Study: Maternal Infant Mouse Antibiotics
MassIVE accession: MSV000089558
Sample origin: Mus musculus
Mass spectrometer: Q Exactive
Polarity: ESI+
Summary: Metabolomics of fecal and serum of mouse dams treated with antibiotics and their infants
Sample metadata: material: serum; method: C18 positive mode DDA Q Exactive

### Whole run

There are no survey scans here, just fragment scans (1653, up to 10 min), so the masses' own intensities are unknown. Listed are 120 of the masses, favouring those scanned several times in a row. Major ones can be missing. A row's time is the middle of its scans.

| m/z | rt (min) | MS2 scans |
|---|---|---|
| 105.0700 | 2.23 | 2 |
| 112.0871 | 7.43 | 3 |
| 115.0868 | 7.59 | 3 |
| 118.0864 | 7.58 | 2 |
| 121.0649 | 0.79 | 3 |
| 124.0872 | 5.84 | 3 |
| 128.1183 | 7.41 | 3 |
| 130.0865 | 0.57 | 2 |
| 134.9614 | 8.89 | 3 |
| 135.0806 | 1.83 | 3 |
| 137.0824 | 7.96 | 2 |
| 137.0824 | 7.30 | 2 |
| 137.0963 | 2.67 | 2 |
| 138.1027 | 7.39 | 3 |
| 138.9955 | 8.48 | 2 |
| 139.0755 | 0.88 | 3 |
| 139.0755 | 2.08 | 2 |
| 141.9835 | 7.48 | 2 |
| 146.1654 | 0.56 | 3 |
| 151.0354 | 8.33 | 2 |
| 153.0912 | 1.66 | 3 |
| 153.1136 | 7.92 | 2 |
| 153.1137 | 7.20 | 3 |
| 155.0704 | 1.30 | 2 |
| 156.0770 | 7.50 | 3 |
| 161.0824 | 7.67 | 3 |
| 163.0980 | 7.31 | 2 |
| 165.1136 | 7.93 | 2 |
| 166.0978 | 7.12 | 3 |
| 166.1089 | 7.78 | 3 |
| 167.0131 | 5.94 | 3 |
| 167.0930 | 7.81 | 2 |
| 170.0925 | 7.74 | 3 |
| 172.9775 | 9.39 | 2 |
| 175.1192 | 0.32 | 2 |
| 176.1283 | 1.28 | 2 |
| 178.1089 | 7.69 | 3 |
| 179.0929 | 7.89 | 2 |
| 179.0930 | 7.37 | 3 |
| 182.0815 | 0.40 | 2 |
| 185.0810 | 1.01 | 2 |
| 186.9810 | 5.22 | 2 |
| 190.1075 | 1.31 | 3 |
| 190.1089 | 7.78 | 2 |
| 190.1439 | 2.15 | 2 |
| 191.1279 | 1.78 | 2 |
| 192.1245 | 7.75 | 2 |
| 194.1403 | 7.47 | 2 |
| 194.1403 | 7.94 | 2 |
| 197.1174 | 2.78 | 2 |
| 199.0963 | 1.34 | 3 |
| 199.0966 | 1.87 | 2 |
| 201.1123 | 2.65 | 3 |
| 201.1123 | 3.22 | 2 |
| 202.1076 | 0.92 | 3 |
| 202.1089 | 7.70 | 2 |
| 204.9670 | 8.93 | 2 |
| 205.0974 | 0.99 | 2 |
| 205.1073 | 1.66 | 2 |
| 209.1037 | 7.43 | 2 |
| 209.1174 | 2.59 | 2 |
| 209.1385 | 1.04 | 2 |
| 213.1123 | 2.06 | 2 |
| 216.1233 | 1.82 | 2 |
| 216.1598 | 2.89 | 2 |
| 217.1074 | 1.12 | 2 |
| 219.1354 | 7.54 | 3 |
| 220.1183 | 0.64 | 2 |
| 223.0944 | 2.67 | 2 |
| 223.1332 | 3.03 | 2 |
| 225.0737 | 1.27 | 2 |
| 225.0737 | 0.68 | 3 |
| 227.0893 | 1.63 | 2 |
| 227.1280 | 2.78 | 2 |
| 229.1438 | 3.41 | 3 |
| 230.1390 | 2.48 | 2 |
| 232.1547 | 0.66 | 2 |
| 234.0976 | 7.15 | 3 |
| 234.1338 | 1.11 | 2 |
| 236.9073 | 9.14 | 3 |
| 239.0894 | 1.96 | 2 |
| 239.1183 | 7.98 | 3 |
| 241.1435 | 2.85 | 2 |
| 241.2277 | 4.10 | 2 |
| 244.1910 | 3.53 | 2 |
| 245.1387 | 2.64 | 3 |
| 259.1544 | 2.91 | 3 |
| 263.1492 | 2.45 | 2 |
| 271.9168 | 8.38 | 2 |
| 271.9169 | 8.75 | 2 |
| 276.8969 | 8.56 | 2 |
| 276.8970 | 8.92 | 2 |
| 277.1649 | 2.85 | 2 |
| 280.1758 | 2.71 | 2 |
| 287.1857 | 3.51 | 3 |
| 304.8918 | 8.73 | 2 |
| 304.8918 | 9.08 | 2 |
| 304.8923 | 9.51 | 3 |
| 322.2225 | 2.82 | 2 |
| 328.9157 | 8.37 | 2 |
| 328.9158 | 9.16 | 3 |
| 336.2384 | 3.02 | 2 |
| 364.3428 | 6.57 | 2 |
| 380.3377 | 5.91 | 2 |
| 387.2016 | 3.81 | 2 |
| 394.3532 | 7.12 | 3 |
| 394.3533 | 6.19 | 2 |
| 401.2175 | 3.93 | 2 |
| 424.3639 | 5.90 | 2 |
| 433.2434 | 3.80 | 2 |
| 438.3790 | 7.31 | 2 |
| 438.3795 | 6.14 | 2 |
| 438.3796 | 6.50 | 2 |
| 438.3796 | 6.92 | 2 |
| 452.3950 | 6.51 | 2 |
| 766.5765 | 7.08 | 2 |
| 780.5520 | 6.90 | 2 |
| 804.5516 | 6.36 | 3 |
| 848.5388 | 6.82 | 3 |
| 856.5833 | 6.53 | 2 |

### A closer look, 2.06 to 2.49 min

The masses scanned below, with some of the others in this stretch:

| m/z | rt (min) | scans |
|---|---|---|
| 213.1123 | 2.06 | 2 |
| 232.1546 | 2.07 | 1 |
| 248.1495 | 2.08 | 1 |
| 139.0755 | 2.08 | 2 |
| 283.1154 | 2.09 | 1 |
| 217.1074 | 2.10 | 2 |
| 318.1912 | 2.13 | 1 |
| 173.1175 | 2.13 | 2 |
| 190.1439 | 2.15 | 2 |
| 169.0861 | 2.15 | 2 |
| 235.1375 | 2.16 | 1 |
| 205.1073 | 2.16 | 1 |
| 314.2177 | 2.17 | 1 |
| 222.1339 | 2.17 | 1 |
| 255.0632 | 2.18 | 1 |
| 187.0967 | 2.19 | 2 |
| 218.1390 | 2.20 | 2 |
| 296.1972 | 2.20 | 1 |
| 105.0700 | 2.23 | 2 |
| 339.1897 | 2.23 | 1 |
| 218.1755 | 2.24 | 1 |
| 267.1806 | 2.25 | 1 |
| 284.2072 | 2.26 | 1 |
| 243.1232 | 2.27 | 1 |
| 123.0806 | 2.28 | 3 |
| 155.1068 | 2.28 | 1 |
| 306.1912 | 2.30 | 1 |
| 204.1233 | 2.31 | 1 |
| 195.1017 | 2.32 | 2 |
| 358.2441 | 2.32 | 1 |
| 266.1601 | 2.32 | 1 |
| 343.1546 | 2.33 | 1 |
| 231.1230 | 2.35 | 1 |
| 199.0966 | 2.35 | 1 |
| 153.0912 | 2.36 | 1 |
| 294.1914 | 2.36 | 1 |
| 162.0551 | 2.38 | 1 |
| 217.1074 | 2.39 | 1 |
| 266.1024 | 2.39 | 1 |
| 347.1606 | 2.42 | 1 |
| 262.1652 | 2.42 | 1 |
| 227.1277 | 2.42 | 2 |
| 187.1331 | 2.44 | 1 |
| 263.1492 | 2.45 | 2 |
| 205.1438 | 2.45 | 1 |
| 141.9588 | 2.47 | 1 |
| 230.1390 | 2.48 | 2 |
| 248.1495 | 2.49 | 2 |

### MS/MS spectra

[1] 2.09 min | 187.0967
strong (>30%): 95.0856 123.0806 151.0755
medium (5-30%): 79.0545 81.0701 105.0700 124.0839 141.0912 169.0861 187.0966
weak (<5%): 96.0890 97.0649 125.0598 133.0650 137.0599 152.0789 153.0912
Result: The ion is C9H15O4+.
Assigned peaks:
  79.0545 = C6H7+
  81.0701 = C6H9+
  95.0856 = C7H11+
  105.0700 = C8H9+
  123.0806 = C8H11O+
  141.0912 = C8H13O2+
  151.0755 = C9H11O2+
  169.0861 = C9H13O3+
  187.0966 = precursor

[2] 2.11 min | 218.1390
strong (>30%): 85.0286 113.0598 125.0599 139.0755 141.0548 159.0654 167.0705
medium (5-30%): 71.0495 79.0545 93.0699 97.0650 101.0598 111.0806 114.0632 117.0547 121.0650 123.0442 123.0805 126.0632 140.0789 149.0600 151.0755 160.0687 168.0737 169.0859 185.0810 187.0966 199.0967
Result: Likely formula C10H16O4 ([M+NH4]+, ion C10H20NO4+).
Assigned peaks:
  71.0495 = C4H7O+
  79.0545 = C6H7+
  85.0286 = C4H5O2+
  93.0699 = C7H9+
  97.0650 = C6H9O+
  101.0598 = C5H9O2+
  111.0806 = C7H11O+
  113.0598 = C6H9O2+
  117.0547 = C5H9O3+
  121.0650 = C8H9O+
  123.0442 = C7H7O2+
  123.0805 = C8H11O+
  125.0599 = C7H9O2+
  139.0755 = C8H11O2+
  141.0548 = C7H9O3+
  151.0755 = C9H11O2+
  159.0654 = C7H11O4+
  169.0859 = C9H13O3+
  187.0966 = C9H15O4+

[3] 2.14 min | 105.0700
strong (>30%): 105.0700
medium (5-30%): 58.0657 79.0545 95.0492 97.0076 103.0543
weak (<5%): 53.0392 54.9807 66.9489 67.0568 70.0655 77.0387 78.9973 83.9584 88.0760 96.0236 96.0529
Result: The ion is C8H9+. This scan alone may not settle the call.

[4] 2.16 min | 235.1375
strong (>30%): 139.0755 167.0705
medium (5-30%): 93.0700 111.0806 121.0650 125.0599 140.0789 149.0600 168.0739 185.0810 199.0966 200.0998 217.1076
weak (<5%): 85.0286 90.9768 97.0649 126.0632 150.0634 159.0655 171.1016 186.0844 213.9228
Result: Likely formula C10H16O5 ([M+NH4]+, ion C10H20NO5+). What was isolated is the M+1 isotope of that ion.

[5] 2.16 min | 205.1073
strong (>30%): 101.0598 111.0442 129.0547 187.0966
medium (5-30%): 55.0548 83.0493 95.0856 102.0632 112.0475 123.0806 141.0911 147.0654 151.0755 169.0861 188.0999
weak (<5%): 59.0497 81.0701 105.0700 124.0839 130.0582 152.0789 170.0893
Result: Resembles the [M+H]+ spectrum of adipic acid (O=C(O)CCCCC(=O)O, m/z 147.0652); the precursor differs by +C3H6O. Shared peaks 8, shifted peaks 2. Formula C9H16O5, [M+H]+. The formula is firmer than the structure.
Assigned peaks:
  55.0548 = C4H7+
  59.0497 = C3H7O+
  83.0493 = C5H7O+
  101.0598 = C5H9O2+
  111.0442 = C6H7O2+
  129.0547 = C6H9O3+
  141.0911 = C8H13O2+
  147.0654 = C6H11O4+
  169.0861 = C9H13O3+
  187.0966 = C9H15O4+

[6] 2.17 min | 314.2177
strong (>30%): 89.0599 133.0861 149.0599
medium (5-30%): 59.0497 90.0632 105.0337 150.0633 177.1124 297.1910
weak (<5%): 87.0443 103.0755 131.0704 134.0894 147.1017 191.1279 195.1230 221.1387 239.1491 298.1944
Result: Likely hexaethylene glycol monomethyl ether, COCCOCCOCCOCCOCCOCCO (C13H28O7, [M+NH4]+). Class: Organooxygen compounds.
Chance of each structure for C13H28O7 [M+NH4]+:
  hexaethylene glycol monomethyl ether, COCCOCCOCCOCCOCCOCCO: 0.70
  none of these: 0.30
Assigned peaks:
  59.0497 = C3H7O+
  87.0443 = C4H7O2+
  89.0599 = C4H9O2+
  105.0337 = C7H5O+
  133.0861 = C6H13O3+
  149.0599 = C9H9O2+
  297.1910 = C13H29O7+

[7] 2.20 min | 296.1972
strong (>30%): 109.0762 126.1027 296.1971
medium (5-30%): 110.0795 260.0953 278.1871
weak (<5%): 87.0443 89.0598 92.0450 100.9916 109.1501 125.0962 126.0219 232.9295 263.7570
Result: Likely formula C15H25N3O3 ([M+H]+, ion C15H26N3O3+).
Chance of each structure for C15H25N3O3 [M+H]+:
  CCCCCCCC(=O)NC(Cc1cncn1C)C(=O)O (in silico): 0.12
  none of these: 0.88
Assigned peaks:
  109.0762 = C6H9N2+
  126.1027 = C6H12N3+
  278.1871 = C15H24N3O2+
  296.1971 = precursor

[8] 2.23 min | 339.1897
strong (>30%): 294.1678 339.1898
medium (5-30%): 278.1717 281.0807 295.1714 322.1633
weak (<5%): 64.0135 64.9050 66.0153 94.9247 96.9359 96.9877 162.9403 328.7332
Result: Likely formula C15H28N2O5 ([M+Na]+, ion C15H28N2NaO5+). Class: Carboxylic acids and derivatives.
Chance of each structure for C15H28N2O5 [M+Na]+:
  9-[[(5S)-5-amino-5-carboxypentyl]amino]-9-oxononanoic acid, NC(CCCCNC(=O)CCCCCCCC(=O)O)C(=O)O: 0.44
  NC(CCCNC(=O)CCCCCCCCC(=O)O)C(=O)O (in silico): 0.03
  none of these: 0.53
Assigned peaks:
  294.1678 = C14H25NNaO4+
  322.1633 = C15H25NNaO5+
  339.1898 = precursor

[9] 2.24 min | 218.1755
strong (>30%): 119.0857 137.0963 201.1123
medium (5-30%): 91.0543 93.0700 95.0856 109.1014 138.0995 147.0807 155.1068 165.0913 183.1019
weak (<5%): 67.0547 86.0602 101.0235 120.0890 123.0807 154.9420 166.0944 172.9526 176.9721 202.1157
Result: Likely formula C11H20O3 ([M+NH4]+, ion C11H24NO3+).
Assigned peaks:
  67.0547 = C5H7+
  91.0543 = C7H7+
  93.0700 = C7H9+
  95.0856 = C7H11+
  109.1014 = C8H13+
  119.0857 = C9H11+
  137.0963 = C9H13O+
  155.1068 = C9H15O2+

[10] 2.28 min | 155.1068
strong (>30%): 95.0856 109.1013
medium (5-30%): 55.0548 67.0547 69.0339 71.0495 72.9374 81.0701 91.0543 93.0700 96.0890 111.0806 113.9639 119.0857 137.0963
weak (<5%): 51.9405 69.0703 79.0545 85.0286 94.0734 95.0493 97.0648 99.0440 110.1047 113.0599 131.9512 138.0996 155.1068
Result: The ion is C9H15O2+.
Assigned peaks:
  55.0548 = C4H7+
  67.0547 = C5H7+
  69.0339 = C4H5O+
  71.0495 = C4H7O+
  79.0545 = C6H7+
  81.0701 = C6H9+
  91.0543 = C7H7+
  93.0700 = C7H9+
  95.0856 = C7H11+
  97.0648 = C6H9O+
  99.0440 = C5H7O2+
  109.1013 = C8H13+
  111.0806 = C7H11O+
  119.0857 = C9H11+
  137.0963 = C9H13O+
  155.1068 = precursor

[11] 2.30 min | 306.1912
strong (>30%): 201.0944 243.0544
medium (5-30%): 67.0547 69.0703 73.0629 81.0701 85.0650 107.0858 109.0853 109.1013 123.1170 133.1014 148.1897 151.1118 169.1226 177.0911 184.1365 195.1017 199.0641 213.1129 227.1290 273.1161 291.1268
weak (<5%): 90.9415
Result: Best ion formula, uncertain: C14H28NO6+. This scan alone may not settle the call. Much of the strong signal is not assigned to this ion.

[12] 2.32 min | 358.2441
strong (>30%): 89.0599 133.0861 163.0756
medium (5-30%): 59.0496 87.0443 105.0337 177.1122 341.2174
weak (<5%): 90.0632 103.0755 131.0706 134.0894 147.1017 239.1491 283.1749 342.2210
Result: [M+NH4]+ of C15H32O8; best candidate, uncertain: COCCOCCOCCOCCOCCOCCOCCO. Class: Organooxygen compounds.
Chance of each structure for C15H32O8 [M+NH4]+:
  COCCOCCOCCOCCOCCOCCOCCO: 0.66
  none of these: 0.34
Assigned peaks:
  59.0496 = C3H7O+
  87.0443 = C4H7O2+
  89.0599 = C4H9O2+
  105.0337 = C7H5O+
  133.0861 = C6H13O3+
  163.0756 = C10H11O2+
  177.1122 = C8H17O4+
  341.2174 = C15H33O8+

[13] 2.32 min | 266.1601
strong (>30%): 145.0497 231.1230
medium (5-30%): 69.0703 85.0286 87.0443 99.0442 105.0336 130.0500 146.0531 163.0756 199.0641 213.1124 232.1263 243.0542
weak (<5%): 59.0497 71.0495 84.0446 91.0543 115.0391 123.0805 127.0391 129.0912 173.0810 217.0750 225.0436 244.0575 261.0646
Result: Likely formula C11H20O6 ([M+NH4]+, ion C11H24NO6+).
Assigned peaks:
  69.0703 = C5H9+
  85.0286 = C4H5O2+
  87.0443 = C4H7O2+
  99.0442 = C5H7O2+
  105.0336 = C7H5O+
  127.0391 = C6H7O3+
  129.0912 = C7H13O2+
  145.0497 = C6H9O4+
  163.0756 = C10H11O2+
  213.1124 = C11H17O4+
  231.1230 = C11H19O5+

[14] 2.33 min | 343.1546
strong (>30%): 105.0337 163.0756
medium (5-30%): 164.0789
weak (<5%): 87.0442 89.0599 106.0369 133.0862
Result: The ion is C20H23O5+. Class: Benzene and substituted derivatives.
Assigned peaks:
  105.0337 = C7H5O+
  163.0756 = C10H11O2+

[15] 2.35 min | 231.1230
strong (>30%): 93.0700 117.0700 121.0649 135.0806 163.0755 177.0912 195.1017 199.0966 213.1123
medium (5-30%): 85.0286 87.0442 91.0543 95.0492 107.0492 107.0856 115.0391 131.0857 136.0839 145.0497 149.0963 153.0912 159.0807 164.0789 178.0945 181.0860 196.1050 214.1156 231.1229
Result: The ion is C11H19O5+.
Assigned peaks:
  85.0286 = C4H5O2+
  87.0442 = C4H7O2+
  91.0543 = C7H7+
  93.0700 = C7H9+
  95.0492 = C6H7O+
  107.0492 = C7H7O+
  107.0856 = C8H11+
  115.0391 = C5H7O3+
  117.0700 = C9H9+
  121.0649 = C8H9O+
  131.0857 = C10H11+
  135.0806 = C9H11O+
  145.0497 = C6H9O4+
  149.0963 = C10H13O+
  153.0912 = C9H13O2+
  159.0807 = C11H11O+
  163.0755 = C10H11O2+
  177.0912 = C11H13O2+
  181.0860 = C10H13O3+
  195.1017 = C11H15O3+
  199.0966 = C10H15O4+
  213.1123 = C11H17O4+
  231.1229 = precursor

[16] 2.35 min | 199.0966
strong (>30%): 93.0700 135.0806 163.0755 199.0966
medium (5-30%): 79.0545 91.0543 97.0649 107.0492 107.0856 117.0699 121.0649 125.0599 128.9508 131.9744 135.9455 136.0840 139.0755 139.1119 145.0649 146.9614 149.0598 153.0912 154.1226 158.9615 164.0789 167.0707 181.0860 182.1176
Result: The ion is C10H15O4+.
Assigned peaks:
  79.0545 = C6H7+
  91.0543 = C7H7+
  93.0700 = C7H9+
  97.0649 = C6H9O+
  107.0492 = C7H7O+
  107.0856 = C8H11+
  117.0699 = C9H9+
  121.0649 = C8H9O+
  125.0599 = C7H9O2+
  135.0806 = C9H11O+
  139.0755 = C8H11O2+
  145.0649 = C10H9O+
  149.0598 = C9H9O2+
  153.0912 = C9H13O2+
  163.0755 = C10H11O2+
  167.0707 = C9H11O3+
  181.0860 = C10H13O3+
  199.0966 = precursor

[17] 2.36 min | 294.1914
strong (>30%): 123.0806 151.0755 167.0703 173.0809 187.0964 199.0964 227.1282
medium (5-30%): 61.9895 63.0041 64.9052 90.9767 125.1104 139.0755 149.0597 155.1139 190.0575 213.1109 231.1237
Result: Best ion formula, uncertain: C13H28NO6+.
Assigned peaks:
  123.0806 = C8H11O+
  139.0755 = C8H11O2+
  149.0597 = C9H9O2+
  151.0755 = C9H11O2+
  199.0964 = C10H15O4+
  227.1282 = C12H19O4+
  231.1237 = C11H19O5+

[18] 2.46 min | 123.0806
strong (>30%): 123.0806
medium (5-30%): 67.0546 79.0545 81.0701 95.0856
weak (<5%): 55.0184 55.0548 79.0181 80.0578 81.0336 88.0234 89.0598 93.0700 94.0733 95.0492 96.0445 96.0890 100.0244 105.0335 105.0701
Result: The ion is C8H11O+.
Assigned peaks:
  55.0184 = C3H3O+
  55.0548 = C4H7+
  67.0546 = C5H7+
  79.0181 = C5H3O+
  79.0545 = C6H7+
  81.0336 = C5H5O+
  81.0701 = C6H9+
  93.0700 = C7H9+
  95.0492 = C6H7O+
  95.0856 = C7H11+
  105.0701 = C8H9+
  123.0806 = precursor

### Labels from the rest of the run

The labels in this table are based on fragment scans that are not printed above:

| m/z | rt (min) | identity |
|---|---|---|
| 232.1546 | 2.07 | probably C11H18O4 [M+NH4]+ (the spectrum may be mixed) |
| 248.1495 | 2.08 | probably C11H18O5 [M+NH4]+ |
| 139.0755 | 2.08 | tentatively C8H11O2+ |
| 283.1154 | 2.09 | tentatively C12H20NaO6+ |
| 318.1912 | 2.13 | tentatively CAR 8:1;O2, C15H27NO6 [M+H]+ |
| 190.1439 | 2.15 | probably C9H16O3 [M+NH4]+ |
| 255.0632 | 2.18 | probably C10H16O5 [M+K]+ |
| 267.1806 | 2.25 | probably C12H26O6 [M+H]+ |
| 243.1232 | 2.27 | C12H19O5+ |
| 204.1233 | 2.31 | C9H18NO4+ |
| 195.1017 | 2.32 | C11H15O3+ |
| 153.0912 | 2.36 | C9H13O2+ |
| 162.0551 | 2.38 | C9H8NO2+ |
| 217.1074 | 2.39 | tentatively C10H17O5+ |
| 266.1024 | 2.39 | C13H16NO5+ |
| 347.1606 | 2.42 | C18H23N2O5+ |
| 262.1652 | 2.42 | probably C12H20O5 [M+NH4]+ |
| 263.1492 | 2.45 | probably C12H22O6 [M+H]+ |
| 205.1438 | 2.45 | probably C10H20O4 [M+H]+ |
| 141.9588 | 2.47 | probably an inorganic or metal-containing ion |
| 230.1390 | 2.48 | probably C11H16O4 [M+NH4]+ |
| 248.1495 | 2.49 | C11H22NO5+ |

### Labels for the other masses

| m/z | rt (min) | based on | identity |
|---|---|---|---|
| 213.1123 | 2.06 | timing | probably [M+H-H2O]+ of the molecule that gives 248.1495 (C11H18O5) |
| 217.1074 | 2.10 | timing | probably [M+H]+ of the molecule that gives 255.0632 (C10H16O5) |
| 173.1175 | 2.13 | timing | probably [M+H]+ of the molecule that gives 190.1439 (C9H16O3) |
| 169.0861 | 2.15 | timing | probably [M+H-2H2O]+ of the molecule that gives 205.1073 (C9H16O5) |
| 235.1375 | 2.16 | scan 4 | perhaps an isotope peak of C10H20NO5+ |
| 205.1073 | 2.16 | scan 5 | probably C9H16O5 [M+H]+ |
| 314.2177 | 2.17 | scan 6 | likely hexaethylene glycol monomethyl ether, C13H28O7 [M+NH4]+, usually a lab contaminant |
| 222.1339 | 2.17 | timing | probably [M+NH4]+ of the molecule that gives 205.1073 (C9H16O5) |
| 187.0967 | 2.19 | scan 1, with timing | probably [M+H-H2O]+ of the molecule that gives 205.1073 (C9H16O5) |
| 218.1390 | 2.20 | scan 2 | probably C10H16O4 [M+NH4]+ |
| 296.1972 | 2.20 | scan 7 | probably C15H25N3O3 [M+H]+ |
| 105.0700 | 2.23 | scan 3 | probably C8H9+ |
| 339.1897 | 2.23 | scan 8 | probably C15H28N2O5 [M+Na]+ |
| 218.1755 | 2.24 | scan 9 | probably C11H20O3 [M+NH4]+ |
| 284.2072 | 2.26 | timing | probably [M+NH4]+ of the molecule that gives 267.1806 (C12H26O6) |
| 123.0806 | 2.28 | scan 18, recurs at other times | C8H11O+ (perhaps background, or a peak's tail) |
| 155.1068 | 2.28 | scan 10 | C9H15O2+ |
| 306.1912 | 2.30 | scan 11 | tentatively C14H28NO6+ (the spectrum may be mixed) |
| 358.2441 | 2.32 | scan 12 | tentatively COCCOCCOCCOCCOCCOCCOCCO, C15H32O8 [M+NH4]+, usually a lab contaminant |
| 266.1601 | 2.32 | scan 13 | probably C11H20O6 [M+NH4]+ |
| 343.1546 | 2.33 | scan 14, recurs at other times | C20H23O5+ (perhaps background, or a peak's tail) |
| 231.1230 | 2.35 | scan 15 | C11H19O5+ |
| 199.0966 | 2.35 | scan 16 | C10H15O4+ |
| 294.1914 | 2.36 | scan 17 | tentatively C13H28NO6+ |
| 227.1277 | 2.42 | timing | probably [M+H-H2O]+ of the molecule that gives 262.1652 (C12H20O5) |
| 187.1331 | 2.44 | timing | probably [M+H-H2O]+ of the molecule that gives 205.1438 (C10H20O4) |

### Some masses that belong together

- At 2.08 min, 2 masses probably come from one molecule, C11H18O5: 248.1495 [M+NH4]+ and 213.1123 [M+H-H2O]+.
- At 2.15 min, 2 masses probably come from one molecule, C9H16O3: 190.1439 [M+NH4]+ and 173.1175 [M+H]+.
- At 2.16 min, 4 masses probably come from one molecule, C9H16O5: 205.1073 [M+H]+, 222.1339 [M+NH4]+, 187.0967 [M+H-H2O]+ and 169.0861 [M+H-2H2O]+.
- At 2.18 min, 2 masses probably come from one molecule, C10H16O5: 255.0632 [M+K]+ and 217.1074 [M+H]+.
- At 2.25 min, 2 masses probably come from one molecule, C12H26O6: 267.1806 [M+H]+ and 284.2072 [M+NH4]+.
- At 2.42 min, 2 masses probably come from one molecule, C12H20O5: 262.1652 [M+NH4]+ and 227.1277 [M+H-H2O]+.
- At 2.45 min, 2 masses probably come from one molecule, C10H20O4: 205.1438 [M+H]+ and 187.1331 [M+H-H2O]+.